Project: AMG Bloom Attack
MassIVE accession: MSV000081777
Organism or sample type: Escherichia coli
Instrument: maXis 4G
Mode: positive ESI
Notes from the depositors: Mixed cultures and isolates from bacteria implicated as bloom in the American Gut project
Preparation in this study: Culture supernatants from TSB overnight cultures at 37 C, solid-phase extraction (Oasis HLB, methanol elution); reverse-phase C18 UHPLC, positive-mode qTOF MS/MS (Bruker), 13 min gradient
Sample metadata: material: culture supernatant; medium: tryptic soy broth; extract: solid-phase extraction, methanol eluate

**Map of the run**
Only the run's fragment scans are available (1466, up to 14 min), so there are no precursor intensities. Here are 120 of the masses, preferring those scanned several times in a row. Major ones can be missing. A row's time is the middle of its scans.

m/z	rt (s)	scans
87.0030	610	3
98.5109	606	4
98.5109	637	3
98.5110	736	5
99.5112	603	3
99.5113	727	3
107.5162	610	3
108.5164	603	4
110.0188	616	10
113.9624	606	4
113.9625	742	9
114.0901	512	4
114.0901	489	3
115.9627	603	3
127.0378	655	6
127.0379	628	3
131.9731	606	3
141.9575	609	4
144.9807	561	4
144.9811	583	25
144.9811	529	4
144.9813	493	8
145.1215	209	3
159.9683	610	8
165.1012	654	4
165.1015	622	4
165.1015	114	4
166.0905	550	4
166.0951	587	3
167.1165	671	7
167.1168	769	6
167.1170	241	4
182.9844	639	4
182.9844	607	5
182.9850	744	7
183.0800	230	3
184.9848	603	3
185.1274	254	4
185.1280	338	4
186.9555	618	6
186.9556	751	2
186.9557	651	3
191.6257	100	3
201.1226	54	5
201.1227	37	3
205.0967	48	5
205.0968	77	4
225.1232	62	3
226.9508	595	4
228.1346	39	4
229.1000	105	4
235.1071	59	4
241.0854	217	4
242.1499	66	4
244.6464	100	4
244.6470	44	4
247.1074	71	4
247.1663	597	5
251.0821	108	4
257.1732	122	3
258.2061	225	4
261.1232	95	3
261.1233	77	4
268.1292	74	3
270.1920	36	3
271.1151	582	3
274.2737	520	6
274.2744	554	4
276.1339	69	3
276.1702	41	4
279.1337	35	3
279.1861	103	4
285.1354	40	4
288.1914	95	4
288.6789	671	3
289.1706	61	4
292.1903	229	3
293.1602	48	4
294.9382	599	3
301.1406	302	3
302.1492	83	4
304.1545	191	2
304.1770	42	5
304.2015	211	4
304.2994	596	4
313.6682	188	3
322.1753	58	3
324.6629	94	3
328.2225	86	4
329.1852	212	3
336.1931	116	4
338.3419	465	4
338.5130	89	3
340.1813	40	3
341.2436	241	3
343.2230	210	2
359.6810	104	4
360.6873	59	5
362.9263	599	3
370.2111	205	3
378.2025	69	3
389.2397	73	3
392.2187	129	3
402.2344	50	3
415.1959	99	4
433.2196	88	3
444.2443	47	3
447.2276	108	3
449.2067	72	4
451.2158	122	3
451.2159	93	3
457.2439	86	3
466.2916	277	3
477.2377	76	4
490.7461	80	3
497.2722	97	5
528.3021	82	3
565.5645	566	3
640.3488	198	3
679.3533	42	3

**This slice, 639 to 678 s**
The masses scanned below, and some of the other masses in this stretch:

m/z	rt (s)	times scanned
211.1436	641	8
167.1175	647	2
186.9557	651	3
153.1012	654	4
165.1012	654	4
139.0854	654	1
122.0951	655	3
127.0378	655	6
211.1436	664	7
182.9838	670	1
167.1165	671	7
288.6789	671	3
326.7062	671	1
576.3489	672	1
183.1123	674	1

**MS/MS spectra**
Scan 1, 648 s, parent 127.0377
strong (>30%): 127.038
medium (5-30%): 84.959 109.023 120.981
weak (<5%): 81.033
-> Ion formula probably C6H7O3+. A better scan would help confirm this.

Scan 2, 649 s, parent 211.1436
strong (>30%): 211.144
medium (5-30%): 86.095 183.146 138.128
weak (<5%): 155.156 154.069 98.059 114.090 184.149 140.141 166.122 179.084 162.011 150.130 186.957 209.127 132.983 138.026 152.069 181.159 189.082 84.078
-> Losses from the precursor: CO to 183.146, CH3NO to 166.122. Fragment formulas: 183.146 C10H19N2O+, 138.128 C9H16N+, 86.095 C5H12N+. [M+H]+ of C11H18N2O2; a weak lead is Cyclo(proline-leucine), CC(C)CC1NC(=O)C2CCCN2C1=O or something close to it. Confidence 0.58. Likely class: Carboxylic acids and derivatives.

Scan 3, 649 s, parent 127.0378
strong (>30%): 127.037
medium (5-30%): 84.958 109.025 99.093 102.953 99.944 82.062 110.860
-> Ion formula probably C6H7O3+. A better scan would help confirm this.

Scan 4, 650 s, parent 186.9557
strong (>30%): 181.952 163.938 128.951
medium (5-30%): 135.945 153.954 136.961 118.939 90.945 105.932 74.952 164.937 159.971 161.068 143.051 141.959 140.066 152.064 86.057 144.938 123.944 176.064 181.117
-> Ion formula probably C4H5Cl2O4+. A better scan would help confirm this. Some main peaks are unassigned, so the spectrum may be mixed.

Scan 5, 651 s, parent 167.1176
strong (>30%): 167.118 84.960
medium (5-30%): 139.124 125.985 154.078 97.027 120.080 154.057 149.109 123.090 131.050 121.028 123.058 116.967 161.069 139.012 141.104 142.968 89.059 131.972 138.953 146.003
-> Ion formula probably C9H15N2O+. A better scan would help confirm this.

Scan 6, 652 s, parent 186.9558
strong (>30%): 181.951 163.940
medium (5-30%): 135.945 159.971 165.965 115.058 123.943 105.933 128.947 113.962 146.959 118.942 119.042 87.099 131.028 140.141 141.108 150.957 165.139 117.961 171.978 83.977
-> Ion formula probably C4H5Cl2O4+. A better scan would help confirm this. Some main peaks are unassigned, so the spectrum may be mixed.

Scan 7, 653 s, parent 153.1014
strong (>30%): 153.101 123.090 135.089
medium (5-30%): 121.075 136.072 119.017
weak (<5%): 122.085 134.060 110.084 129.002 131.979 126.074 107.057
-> Fragments: 135.089 C8H11N2+, 123.090 C7H11N2+, 121.075 C7H9N2+. C8H13N2O+; most likely C8H12N2O as [M+H]+. No structure assigned. Confidence 0.94.

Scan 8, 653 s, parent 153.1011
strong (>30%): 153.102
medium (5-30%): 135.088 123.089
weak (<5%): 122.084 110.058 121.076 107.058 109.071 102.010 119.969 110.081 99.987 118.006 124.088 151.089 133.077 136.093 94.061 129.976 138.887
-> Losses from the precursor: H2O to 135.088, CH2O to 123.089, C2H6O to 107.058. The ion is C8H13N2O+. A better scan would help confirm this.

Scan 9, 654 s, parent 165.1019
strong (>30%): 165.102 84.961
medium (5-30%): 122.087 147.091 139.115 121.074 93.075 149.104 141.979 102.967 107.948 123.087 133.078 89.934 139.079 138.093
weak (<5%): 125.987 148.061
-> Losses from the precursor: H2O to 147.091. Ion formula probably C9H13N2O+. A better scan would help confirm this.

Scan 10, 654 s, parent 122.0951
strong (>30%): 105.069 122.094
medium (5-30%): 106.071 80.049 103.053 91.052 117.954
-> Peaks explained: 105.069 C8H9+, 91.052 C7H7+, 80.049 C5H6N+. The ion is C8H12N+. Confidence 0.92.

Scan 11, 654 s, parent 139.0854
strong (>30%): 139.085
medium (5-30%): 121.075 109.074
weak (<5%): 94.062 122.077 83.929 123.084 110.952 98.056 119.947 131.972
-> Fragments: 121.075 C7H9N2+, 109.074 C6H9N2+. C7H11N2O+; most likely C7H10N2O as [M+H]+. No structure assigned. Confidence 0.92.
Structure candidates for C7H10N2O [M+H]+, most likely first:
2-(3-methylpyrazin-2-yl)ethanol, Cc1nccnc1CCO: 16%
2-(6-methylpyrazin-2-yl)ethanol, Cc1cncc(CCO)n1: 16%
2-(5-methylpyrazin-2-yl)ethanol, Cc1cnc(CCO)cn1: 5%
3-(2-methyl-1H-imidazol-5-yl)prop-2-en-1-ol, Cc1ncc(C=CCO)[nH]1: 3%
other: 60%

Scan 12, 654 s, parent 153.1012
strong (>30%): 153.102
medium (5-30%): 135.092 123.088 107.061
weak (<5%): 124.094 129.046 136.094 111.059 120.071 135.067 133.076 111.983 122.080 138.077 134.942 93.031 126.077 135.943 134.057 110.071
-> C8H13N2O+; most likely C8H12N2O as [M+H]+. No structure assigned. A better scan would help confirm this. Confidence 0.76.

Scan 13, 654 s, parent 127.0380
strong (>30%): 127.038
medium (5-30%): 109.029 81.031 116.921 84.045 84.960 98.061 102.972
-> Losses from the precursor: CH2O2 to 81.031. The ion is C6H7O3+. A better scan would help confirm this.

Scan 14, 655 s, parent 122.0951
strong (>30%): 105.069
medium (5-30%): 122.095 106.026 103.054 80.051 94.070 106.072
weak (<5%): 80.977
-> The ion is C8H12N+. A better scan would help confirm this. Confidence 0.90.

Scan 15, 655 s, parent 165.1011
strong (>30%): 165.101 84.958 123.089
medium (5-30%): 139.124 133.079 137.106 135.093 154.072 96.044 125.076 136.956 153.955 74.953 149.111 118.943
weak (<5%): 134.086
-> Losses from the precursor: C2H2O to 123.089. Ion formula probably C9H13N2O+. A better scan would help confirm this.

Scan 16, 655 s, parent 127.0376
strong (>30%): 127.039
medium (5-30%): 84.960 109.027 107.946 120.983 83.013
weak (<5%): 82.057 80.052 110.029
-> Losses from the precursor: H2O to 109.027. Fragments: 109.027 C6H5O2+, 83.013 C4H3O2+. Ion formula probably C6H7O3+.

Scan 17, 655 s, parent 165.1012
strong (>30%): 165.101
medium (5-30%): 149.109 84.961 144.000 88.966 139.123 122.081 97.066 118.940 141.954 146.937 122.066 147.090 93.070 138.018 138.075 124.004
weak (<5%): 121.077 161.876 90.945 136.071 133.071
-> Losses from the precursor: H2O to 147.090. Ion formula probably C9H13N2O+. A better scan would help confirm this.

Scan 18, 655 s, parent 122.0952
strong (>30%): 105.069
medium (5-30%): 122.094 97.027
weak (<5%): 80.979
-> Losses from the precursor: NH3 to 105.069. The ion is C8H12N+. A better scan would help confirm this. Confidence 0.95.

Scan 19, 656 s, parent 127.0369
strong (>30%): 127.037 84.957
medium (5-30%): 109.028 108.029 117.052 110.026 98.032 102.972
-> Reads as inorganic or metal-containing ion. A better scan would help confirm this. Confidence 0.73.

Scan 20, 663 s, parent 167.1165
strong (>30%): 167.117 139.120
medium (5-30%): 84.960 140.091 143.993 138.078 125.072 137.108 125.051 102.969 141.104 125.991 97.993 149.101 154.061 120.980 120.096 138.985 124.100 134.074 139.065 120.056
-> Losses from the precursor: CO to 139.120. Ion formula probably C9H15N2O+. A better scan would help confirm this.

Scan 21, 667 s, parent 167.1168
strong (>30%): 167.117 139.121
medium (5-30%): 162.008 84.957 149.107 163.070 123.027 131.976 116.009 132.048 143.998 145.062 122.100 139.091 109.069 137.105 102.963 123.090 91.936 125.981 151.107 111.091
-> Losses from the precursor: CO to 139.121, CH2O to 137.105. The ion is C9H15N2O+. A better scan would help confirm this.

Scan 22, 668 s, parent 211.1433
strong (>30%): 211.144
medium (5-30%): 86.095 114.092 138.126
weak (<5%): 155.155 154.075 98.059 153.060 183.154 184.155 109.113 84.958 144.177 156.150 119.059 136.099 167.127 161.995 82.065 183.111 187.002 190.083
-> Fragment formulas: 138.126 C9H16N+, 114.092 C6H12NO+, 98.059 C5H8NO+, 86.095 C5H12N+. [M+H]+ of C11H18N2O2; a weak lead is Cyclo(proline-leucine), CC(C)CC1NC(=O)C2CCCN2C1=O or something close to it. Confidence 0.58. Likely class: Carboxylic acids and derivatives.

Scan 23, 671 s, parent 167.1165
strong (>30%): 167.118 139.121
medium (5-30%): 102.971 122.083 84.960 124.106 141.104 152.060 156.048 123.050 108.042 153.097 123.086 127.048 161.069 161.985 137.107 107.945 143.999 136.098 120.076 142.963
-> Losses from the precursor: CO to 139.121, C3H9N to 108.042. Ion formula probably C9H15N2O+. A better scan would help confirm this.

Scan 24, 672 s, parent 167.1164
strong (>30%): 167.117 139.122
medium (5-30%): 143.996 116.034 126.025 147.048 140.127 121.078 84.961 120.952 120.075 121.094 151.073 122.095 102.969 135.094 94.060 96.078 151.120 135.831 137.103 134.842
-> Ion formula probably C9H15N2O+. A better scan would help confirm this.

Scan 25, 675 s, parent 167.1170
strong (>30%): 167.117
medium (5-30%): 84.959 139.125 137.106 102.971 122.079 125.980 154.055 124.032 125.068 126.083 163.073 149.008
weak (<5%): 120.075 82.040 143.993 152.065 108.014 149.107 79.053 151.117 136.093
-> Losses from the precursor: CH2O to 137.106, C3H6 to 125.068. Ion formula probably C9H15N2O+. A better scan would help confirm this.

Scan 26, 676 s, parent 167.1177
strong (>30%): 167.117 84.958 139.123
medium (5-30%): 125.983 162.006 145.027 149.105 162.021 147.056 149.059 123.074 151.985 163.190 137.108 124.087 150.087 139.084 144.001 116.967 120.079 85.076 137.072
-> Losses from the precursor: H2O to 149.105, C2H4 to 139.084. Assigned ions: 149.105 C9H13N2+, 139.123 C8H15N2+. Ion formula probably C9H15N2O+.

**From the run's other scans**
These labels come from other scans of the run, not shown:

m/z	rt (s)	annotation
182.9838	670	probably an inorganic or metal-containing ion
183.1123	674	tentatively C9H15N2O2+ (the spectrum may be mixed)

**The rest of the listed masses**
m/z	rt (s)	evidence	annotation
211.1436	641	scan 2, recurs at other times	tentatively Cyclo(proline-leucine) or an isomer, C11H18N2O2 [M+H]+ (perhaps background, or a peak's tail)
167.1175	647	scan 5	tentatively C9H15N2O+
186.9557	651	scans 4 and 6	tentatively C4H5Cl2O4+ (the spectrum may be mixed)
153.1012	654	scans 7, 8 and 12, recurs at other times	probably C8H12N2O [M+H]+ (perhaps background, or a peak's tail)
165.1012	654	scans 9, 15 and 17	tentatively C9H13N2O+
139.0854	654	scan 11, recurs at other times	probably C7H10N2O [M+H]+ (perhaps background, or a peak's tail)
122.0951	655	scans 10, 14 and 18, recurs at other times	C8H12N+ (perhaps background, or a peak's tail)
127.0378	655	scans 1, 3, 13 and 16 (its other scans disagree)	tentatively C6H7O3+
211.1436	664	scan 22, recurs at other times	tentatively Cyclo(proline-leucine) or an isomer, C11H18N2O2 [M+H]+ (perhaps background, or a peak's tail)
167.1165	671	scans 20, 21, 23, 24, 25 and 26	tentatively C9H15N2O+
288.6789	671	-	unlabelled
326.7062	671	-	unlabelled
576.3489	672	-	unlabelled